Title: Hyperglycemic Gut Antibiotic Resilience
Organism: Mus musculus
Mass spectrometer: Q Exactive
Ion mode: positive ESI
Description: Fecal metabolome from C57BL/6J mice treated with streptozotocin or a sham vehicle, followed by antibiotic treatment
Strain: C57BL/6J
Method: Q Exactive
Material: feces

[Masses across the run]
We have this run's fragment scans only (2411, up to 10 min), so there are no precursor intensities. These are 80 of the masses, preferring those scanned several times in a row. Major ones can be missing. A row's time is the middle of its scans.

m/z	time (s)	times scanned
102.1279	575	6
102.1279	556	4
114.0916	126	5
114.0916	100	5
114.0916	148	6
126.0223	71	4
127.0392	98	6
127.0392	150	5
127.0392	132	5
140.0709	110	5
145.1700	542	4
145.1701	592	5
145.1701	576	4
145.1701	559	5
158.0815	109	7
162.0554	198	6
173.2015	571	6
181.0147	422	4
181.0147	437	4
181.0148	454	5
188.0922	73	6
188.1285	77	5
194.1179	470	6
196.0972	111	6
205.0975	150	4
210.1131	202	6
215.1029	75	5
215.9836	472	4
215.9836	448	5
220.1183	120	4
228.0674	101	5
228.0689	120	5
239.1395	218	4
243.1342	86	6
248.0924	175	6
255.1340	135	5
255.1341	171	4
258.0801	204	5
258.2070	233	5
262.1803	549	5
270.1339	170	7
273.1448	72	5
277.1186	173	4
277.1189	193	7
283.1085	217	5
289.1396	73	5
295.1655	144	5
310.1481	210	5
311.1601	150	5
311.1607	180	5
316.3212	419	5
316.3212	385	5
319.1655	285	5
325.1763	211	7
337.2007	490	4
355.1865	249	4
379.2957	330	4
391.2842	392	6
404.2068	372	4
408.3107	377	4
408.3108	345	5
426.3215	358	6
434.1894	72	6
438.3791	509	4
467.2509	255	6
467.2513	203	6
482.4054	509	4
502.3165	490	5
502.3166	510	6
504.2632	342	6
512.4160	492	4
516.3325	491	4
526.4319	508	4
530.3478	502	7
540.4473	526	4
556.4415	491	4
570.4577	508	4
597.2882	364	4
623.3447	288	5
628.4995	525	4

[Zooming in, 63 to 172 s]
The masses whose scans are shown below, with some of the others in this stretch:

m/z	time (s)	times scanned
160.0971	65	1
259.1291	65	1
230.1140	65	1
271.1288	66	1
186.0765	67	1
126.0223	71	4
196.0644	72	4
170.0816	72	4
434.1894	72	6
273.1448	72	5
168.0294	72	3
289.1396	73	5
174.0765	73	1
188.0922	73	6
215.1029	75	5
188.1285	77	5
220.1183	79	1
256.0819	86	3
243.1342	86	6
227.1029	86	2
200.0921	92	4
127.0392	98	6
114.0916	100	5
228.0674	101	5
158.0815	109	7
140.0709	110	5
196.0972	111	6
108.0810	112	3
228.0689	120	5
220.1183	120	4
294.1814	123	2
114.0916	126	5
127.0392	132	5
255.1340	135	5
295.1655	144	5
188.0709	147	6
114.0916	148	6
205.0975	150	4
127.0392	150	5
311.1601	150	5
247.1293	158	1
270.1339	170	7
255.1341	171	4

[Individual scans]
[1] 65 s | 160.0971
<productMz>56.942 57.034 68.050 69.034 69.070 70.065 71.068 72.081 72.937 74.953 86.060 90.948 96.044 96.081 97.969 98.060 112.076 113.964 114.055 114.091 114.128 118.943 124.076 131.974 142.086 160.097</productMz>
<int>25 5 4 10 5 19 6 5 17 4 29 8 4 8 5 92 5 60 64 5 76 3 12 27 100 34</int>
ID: Likely formula C7H13NO3 ([M+H]+, ion C7H14NO3+). (p = 0.93).
Candidates for C7H13NO3 [M+H]+, with the chance of each: 1-(2,3-dihydroxypropyl)pyrrolidin-2-one, O=C1CCCN1CC(O)CO (in silico) 0.12; something else 0.88
Peak assignments: 160.097 C7H14NO3+ (precursor); 142.086 C7H12NO2+ (H2O lost); 124.076 C7H10NO+ (2 H2O lost); 114.091 C6H12NO+ (CH2O2 lost); 114.055 C5H8NO2+ (C2H6O lost); 112.076 C6H10NO+ (CH4O2 lost); 98.060 C5H8NO+ (C2H6O2 lost); 96.081 C6H10N+ (CH2O2 + H2O lost); 96.044 C5H6NO+; 86.060 C4H8NO+ (C3H6O2 lost); 72.081 C4H10N+ (C3H4O3 lost); 70.065 C4H8N+ (C3H6O3 lost); 69.070 C5H9+ (C2H5NO3 lost); 69.034 C4H5O+ (C3H9NO2 lost); 68.050 C4H6N+ (C3H8O3 lost); 57.034 C3H5O+

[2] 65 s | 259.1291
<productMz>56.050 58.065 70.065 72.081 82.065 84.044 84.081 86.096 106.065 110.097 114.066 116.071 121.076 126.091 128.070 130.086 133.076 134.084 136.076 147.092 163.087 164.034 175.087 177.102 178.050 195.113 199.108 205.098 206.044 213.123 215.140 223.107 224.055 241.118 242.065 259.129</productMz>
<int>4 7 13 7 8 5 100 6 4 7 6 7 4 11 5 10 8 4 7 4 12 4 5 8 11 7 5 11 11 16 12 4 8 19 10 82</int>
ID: Likely formula C11H18N2O5 ([M+H]+, ion C11H19N2O5+). (p = 0.86). Class: Carboxylic acids and derivatives.
Peak assignments: 259.129 C11H19N2O5+ (precursor); 241.118 C11H17N2O4+ (H2O lost); 223.107 C11H15N2O3+ (2 H2O lost); 215.140 C10H19N2O3+ (CO2 lost); 213.123 C10H17N2O3+ (CH2O2 lost); 205.098 C11H13N2O2+ (3 H2O lost); 199.108 C9H15N2O3+ (C2H4O2 lost); 195.113 C10H15N2O2+ (CH2O2 + H2O lost); 178.050 C9H8NO3+; 177.102 C10H13N2O+; 175.087 C10H11N2O+; 163.087 C9H11N2O+; 136.076 C8H10NO+; 133.076 C8H9N2+; 130.086 C6H12NO2+; 128.070 C6H10NO2+; 126.091 C7H12NO+; 116.071 C5H10NO2+; 110.097 C7H12N+; 106.065 C7H8N+; 86.096 C5H12N+; 84.081 C5H10N+; 84.044 C4H6NO+; 82.065 C5H8N+; 72.081 C4H10N+; 70.065 C4H8N+; 58.065 C3H8N+

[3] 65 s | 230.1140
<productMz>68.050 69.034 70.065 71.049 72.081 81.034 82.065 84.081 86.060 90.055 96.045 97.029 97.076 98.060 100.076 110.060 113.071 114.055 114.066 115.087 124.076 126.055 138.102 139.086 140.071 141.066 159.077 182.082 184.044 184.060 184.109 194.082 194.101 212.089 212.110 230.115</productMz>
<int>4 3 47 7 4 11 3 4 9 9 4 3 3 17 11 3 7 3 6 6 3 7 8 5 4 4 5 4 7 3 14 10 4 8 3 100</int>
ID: The ion is C9H16N3O4+. (p = 0.93).
Peak assignments: 230.115 C9H16N3O4+ (precursor); 184.109 C8H14N3O2+ (CH2O2 lost); 184.060 C8H10NO4+ (CH6N2 lost); 159.077 C6H11N2O3+ (C3H5NO lost); 141.066 C6H9N2O2+ (C3H7NO2 lost); 140.071 C7H10NO2+ (C2H6N2O2 lost); 139.086 C7H11N2O+ (C2H5NO3 lost); 138.102 C7H12N3+ (C2H4O4 lost); 126.055 C6H8NO2+; 124.076 C7H10NO+; 115.087 C5H11N2O+; 114.066 C4H8N3O+; 114.055 C5H8NO2+; 113.071 C5H9N2O+; 110.060 C6H8NO+; 100.076 C5H10NO+; 98.060 C5H8NO+; 97.076 C5H9N2+; 97.029 C5H5O2+; 96.045 C5H6NO+; 90.055 C3H8NO2+; 86.060 C4H8NO+; 84.081 C5H10N+; 82.065 C5H8N+; 81.034 C5H5O+; 72.081 C4H10N+; 71.049 C4H7O+; 70.065 C4H8N+; 69.034 C4H5O+; 68.050 C4H6N+

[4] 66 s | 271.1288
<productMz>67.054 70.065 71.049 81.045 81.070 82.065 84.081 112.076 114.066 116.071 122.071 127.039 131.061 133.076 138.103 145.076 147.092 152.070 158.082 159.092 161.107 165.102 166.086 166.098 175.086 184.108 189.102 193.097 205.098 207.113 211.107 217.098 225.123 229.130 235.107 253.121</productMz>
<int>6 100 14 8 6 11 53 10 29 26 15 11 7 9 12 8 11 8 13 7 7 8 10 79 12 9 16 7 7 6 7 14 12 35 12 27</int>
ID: The ion is C12H19N2O5+. Another ion of the same compound would help confirm this. (p = 0.98).
Peak assignments: 235.107 C12H15N2O3+ (2 H2O lost); 225.123 C11H17N2O3+ (CH2O2 lost); 217.098 C12H13N2O2+ (3 H2O lost); 211.107 C10H15N2O3+ (C2H4O2 lost); 207.113 C11H15N2O2+ (CH2O2 + H2O lost); 205.098 C11H13N2O2+; 193.097 C10H13N2O2+ (C2H6O3 lost); 189.102 C11H13N2O+; 175.086 C10H11N2O+; 166.086 C9H12NO2+; 165.102 C9H13N2O+; 161.107 C10H13N2+; 159.092 C10H11N2+; 158.082 C7H12NO3+; 152.070 C8H10NO2+; 147.092 C9H11N2+; 145.076 C9H9N2+; 133.076 C8H9N2+; 131.061 C8H7N2+; 127.039 C6H7O3+; 116.071 C5H10NO2+; 112.076 C6H10NO+; 84.081 C5H10N+; 82.065 C5H8N+; 81.070 C6H9+; 81.045 C4H5N2+; 71.049 C4H7O+; 70.065 C4H8N+; 67.054 C5H7+

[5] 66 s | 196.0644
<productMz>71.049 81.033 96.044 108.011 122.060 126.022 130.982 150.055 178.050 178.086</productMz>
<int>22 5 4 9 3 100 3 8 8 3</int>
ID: Likely formula C6H13NO4S ([M+H]+, ion C6H14NO4S+). (p = 0.95).
Candidates for C6H13NO4S [M+H]+, with the chance of each: 2-(butanoylamino)ethanesulfonic acid, CCCC(=O)NCCS(=O)(=O)O (in silico) 0.21; something else 0.79
Peak assignments: 126.022 C2H8NO3S+ (C4H6O lost); 108.011 C2H6NO2S+ (C4H8O2 lost); 81.033 C5H5O+; 71.049 C4H7O+

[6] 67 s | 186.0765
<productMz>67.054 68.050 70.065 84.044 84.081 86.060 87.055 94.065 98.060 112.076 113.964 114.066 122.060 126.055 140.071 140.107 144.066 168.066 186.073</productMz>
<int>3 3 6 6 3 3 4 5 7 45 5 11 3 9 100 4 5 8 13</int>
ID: The ion is C8H12NO4+. (p = 1.00).
Peak assignments: 168.066 C8H10NO3+ (H2O lost); 144.066 C6H10NO3+ (C2H2O lost); 140.071 C7H10NO2+ (CH2O2 lost); 126.055 C6H8NO2+ (C2H4O2 lost); 112.076 C6H10NO+ (C2H2O3 lost); 98.060 C5H8NO+ (C3H4O3 lost); 94.065 C6H8N+ (C2H4O4 lost); 84.044 C4H6NO+; 70.065 C4H8N+

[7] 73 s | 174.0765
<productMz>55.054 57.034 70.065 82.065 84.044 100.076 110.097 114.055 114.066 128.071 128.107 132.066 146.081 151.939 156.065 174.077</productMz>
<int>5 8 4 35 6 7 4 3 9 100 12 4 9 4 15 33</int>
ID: Likely formula C7H11NO4 ([M+H]+, ion C7H12NO4+). (p = 0.80).
Peak assignments: 174.077 C7H12NO4+ (precursor); 156.065 C7H10NO3+ (H2O lost); 146.081 C6H12NO3+ (CO lost); 128.071 C6H10NO2+ (CH2O2 lost); 100.076 C5H10NO+ (C2H2O3 lost); 84.044 C4H6NO+ (C3H6O3 lost); 82.065 C5H8N+ (C2H4O4 lost); 70.065 C4H8N+; 57.034 C3H5O+; 55.054 C4H7+

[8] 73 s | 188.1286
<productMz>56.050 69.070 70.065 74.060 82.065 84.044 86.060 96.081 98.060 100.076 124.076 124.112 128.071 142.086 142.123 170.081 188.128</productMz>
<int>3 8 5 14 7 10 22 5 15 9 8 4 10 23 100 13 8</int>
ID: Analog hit: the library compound | CCC(=O)NC(C(=O)O)C(C)C | [M+H]+ | delta +14.0157 | +CH2. 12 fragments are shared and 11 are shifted. Formula C9H17NO3, [M+H]+. Treat the relationship as a lead only.
Peak assignments: 188.128 C9H18NO3+ (precursor); 142.123 C8H16NO+ (CH2O2 lost); 142.086 C7H12NO2+ (C2H6O lost); 128.071 C6H10NO2+ (C3H8O lost); 124.076 C7H10NO+; 100.076 C5H10NO+ (C4H8O2 lost); 98.060 C5H8NO+ (C4H10O2 lost); 86.060 C4H8NO+; 84.044 C4H6NO+; 74.060 C3H8NO+; 70.065 C4H8N+; 69.070 C5H9+; 56.050 C3H6N+

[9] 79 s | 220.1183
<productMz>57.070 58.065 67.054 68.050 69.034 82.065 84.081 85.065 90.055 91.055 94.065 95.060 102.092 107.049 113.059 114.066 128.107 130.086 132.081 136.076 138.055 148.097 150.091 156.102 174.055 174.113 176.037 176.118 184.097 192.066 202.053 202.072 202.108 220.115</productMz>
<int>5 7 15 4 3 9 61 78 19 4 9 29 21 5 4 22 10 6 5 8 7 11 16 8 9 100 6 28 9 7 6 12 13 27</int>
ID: Likely formula C9H17NO5 ([M+H]+, ion C9H18NO5+). (p = 0.98). Class: Carboxylic acids and derivatives.
Peak assignments: 202.108 C9H16NO4+ (H2O lost); 184.097 C9H14NO3+ (2 H2O lost); 174.113 C8H16NO3+ (CH2O2 lost); 156.102 C8H14NO2+ (CH2O2 + H2O lost); 148.097 C6H14NO3+ (C3H4O2 lost); 138.055 C7H8NO2+; 136.076 C8H10NO+; 130.086 C6H12NO2+ (C3H6O3 lost); 128.107 C7H14NO+ (C2H4O4 lost); 107.049 C7H7O+; 102.092 C5H12NO+; 94.065 C6H8N+; 90.055 C3H8NO2+; 85.065 C5H9O+; 84.081 C5H10N+; 82.065 C5H8N+; 68.050 C4H6N+; 67.054 C5H7+; 58.065 C3H8N+; 57.070 C4H9+

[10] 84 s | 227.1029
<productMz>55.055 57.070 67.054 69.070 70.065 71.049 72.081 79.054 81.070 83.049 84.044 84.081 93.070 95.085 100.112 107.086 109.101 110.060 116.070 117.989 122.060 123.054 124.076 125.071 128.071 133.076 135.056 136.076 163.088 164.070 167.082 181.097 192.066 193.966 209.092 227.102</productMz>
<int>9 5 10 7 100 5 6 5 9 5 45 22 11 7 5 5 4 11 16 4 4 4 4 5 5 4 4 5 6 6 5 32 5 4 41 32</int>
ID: The ion is C10H15N2O4+. (p = 1.00). Class: Carboxylic acids and derivatives.
Peak assignments: 227.102 C10H15N2O4+ (precursor); 209.092 C10H13N2O3+ (H2O lost); 192.066 C10H10NO3+ (H2O + NH3 lost); 181.097 C9H13N2O2+ (CH2O2 lost); 167.082 C8H11N2O2+ (C2H4O2 lost); 164.070 C9H10NO2+ (CH5NO2 lost); 136.076 C8H10NO+ (C2H5NO3 lost); 135.056 C7H7N2O+ (C3H8O3 lost); 128.071 C6H10NO2+ (C4H5NO2 lost); 125.071 C6H9N2O+; 124.076 C7H10NO+; 116.070 C5H10NO2+; 110.060 C6H8NO+; 109.101 C8H13+; 107.086 C8H11+; 95.085 C7H11+; 93.070 C7H9+; 84.081 C5H10N+; 84.044 C4H6NO+; 83.049 C5H7O+; 81.070 C6H9+; 79.054 C6H7+; 72.081 C4H10N+; 71.049 C4H7O+; 70.065 C4H8N+; 69.070 C5H9+; 67.054 C5H7+; 57.070 C4H9+; 55.055 C4H7+

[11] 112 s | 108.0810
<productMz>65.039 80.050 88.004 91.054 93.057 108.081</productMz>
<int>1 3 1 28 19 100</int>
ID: Likely formula C7H9N ([M+H]+, ion C7H10N+). (p = 0.99). Class: Benzene and substituted derivatives.
Candidates for C7H9N [M+H]+, with the chance of each: o-Toluidine, Cc1ccccc1N 0.17; 4-Methylaniline, Cc1ccc(N)cc1 0.13; something else 0.70
Peak assignments: 108.081 C7H10N+ (precursor); 93.057 C6H7N+•; 91.054 C7H7+ (NH3 lost); 80.050 C5H6N+ (C2H4 lost)

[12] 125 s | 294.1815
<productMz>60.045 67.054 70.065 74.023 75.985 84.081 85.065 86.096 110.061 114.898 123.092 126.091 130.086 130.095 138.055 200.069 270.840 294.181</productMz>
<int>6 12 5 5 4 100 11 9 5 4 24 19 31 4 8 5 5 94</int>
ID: Tentative composition C15H24N3O3+. (p = 0.71). Class: Carboxylic acids and derivatives.
Peak assignments: 294.181 C15H24N3O3+ (precursor); 138.055 C7H8NO2+; 130.086 C6H12NO2+; 126.091 C7H12NO+; 123.092 C7H11N2+; 110.061 C6H8NO+; 86.096 C5H12N+; 85.065 C5H9O+; 84.081 C5H10N+; 74.023 C2H4NO2+; 70.065 C4H8N+; 67.054 C5H7+; 60.045 C2H6NO+

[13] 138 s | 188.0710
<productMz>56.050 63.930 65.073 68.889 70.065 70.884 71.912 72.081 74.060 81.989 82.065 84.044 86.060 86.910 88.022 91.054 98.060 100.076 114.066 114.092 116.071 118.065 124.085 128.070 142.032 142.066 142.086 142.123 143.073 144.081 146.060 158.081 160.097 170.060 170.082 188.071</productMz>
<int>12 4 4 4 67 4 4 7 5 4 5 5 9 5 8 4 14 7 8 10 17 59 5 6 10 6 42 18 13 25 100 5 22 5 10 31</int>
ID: The ion is C11H10NO2+. (p = 1.00).
Peak assignments: 188.071 C11H10NO2+ (precursor); 170.060 C11H8NO+ (H2O lost); 146.060 C9H8NO+ (C2H2O lost); 144.081 C10H10N+ (CO2 lost); 143.073 C10H9N+•; 142.066 C10H8N+ (CH2O2 lost); 118.065 C8H8N+ (C3H2O2 lost); 91.054 C7H7+ (C4H3NO2 lost); 84.044 C4H6NO+; 56.050 C3H6N+

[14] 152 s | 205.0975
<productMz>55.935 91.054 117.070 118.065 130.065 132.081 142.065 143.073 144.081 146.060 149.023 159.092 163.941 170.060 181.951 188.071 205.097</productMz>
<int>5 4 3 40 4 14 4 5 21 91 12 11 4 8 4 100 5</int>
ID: C11H12N2O2, seen as [M+H]+. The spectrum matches Tryptophan, NC(Cc1c[nH]c2ccccc12)C(=O)O (MSI level 2). Class: Indoles and derivatives.
Peak assignments: 205.097 C11H13N2O2+ (precursor); 188.071 C11H10NO2+ (NH3 lost); 170.060 C11H8NO+ (H2O + NH3 lost); 159.092 C10H11N2+ tryptophan immonium; 146.060 C9H8NO+ (C2H5NO lost); 144.081 C10H10N+ (CH3NO2 lost); 142.065 C10H8N+ (CH5NO2 lost); 132.081 C9H10N+ (piece *Cc1c[nH]c2ccccc12); 130.065 C9H8N+ indolylmethyl (quinolinium); 118.065 C8H8N+ (piece *c1c[nH]c2ccccc12); 117.070 C9H9+ (C2H4N2O2 lost); 91.054 C7H7+

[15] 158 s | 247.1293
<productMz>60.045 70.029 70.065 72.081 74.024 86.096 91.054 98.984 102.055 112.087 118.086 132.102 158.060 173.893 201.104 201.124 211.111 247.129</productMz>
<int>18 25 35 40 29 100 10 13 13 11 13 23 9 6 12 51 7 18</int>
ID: Likely formula C10H18N2O5 ([M+H]+, ion C10H19N2O5+). (p = 1.00). Class: Carboxylic acids and derivatives.
Candidates for C10H18N2O5 [M+H]+, with the chance of each: Asp-Ile, CCC(C)C(NC(=O)C(N)CC(=O)O)C(=O)O 0.09; beta-Aspartylleucine, CC(C)CC(NC(=O)CC(N)C(=O)O)C(=O)O 0.07; aspartylleucine, CC(C)CC(NC(=O)C(N)CC(=O)O)C(=O)O 0.07; beta-Asp-Ile, CCC(C)C(NC(=O)CC(N)C(=O)O)C(=O)O 0.07; Leu-Asp, CC(C)CC(N)C(=O)NC(CC(=O)O)C(=O)O 0.06; something else 0.64
Peak assignments: 247.129 C10H19N2O5+ (precursor); 201.124 C9H17N2O3+ (CH2O2 lost); 158.060 C10H8NO+; 132.102 C6H14NO2+; 118.086 C5H12NO2+; 102.055 C4H8NO2+; 91.054 C7H7+; 86.096 C5H12N+; 74.024 C2H4NO2+; 72.081 C4H10N+; 70.065 C4H8N+; 70.029 C3H4NO+; 60.045 C2H6NO+

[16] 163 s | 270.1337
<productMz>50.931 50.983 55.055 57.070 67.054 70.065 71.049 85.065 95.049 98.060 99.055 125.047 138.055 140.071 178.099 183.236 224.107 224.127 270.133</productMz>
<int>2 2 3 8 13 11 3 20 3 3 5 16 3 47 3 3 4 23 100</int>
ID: Likely formula C13H19NO5 ([M+H]+, ion C13H20NO5+). (p = 0.92).
Peak assignments: 270.133 C13H20NO5+ (precursor); 224.127 C12H18NO3+ (CH2O2 lost); 140.071 C7H10NO2+; 138.055 C7H8NO2+; 125.047 C6H7NO2+•; 98.060 C5H8NO+; 95.049 C6H7O+; 85.065 C5H9O+; 71.049 C4H7O+; 70.065 C4H8N+; 67.054 C5H7+; 57.070 C4H9+; 55.055 C4H7+

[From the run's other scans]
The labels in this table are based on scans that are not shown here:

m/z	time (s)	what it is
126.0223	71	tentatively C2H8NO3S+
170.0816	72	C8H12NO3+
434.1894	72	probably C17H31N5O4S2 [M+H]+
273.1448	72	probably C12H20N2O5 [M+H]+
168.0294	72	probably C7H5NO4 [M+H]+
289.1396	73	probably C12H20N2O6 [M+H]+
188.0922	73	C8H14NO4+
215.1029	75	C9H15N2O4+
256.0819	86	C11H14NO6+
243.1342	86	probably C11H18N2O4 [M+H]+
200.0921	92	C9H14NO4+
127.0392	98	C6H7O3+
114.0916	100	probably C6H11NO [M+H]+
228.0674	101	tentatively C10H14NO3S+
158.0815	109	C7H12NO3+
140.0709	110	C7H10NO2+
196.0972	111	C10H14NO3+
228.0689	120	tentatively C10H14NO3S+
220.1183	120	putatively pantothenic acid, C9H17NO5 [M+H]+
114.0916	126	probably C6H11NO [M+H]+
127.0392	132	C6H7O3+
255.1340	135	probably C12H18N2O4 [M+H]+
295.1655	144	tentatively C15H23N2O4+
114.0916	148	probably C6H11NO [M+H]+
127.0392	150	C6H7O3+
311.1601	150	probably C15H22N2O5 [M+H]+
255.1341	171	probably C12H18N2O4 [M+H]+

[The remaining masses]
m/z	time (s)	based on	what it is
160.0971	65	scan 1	probably C7H13NO3 [M+H]+
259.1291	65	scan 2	probably C11H18N2O5 [M+H]+
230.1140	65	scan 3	C9H16N3O4+
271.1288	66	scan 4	probably C12H19N2O5+
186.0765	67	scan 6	C8H12NO4+
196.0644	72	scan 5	probably C6H13NO4S [M+H]+
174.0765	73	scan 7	probably C7H11NO4 [M+H]+
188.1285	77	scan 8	probably C9H17NO3 [M+H]+
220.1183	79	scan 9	probably C9H17NO5 [M+H]+
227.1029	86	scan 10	C10H15N2O4+
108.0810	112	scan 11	probably C7H9N [M+H]+
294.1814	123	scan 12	tentatively C15H24N3O3+
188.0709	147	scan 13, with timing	probably [M+H-NH3]+ of the molecule that gives 205.0975 (putatively Tryptophan)
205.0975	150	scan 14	putatively Tryptophan, C11H12N2O2 [M+H]+
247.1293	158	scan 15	probably C10H18N2O5 [M+H]+
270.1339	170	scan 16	probably C13H19NO5 [M+H]+

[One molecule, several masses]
- At 150 s, 2 masses probably come from one molecule, putatively Tryptophan (C11H12N2O2): 205.0975 [M+H]+ and 188.0709 [M+H-NH3]+.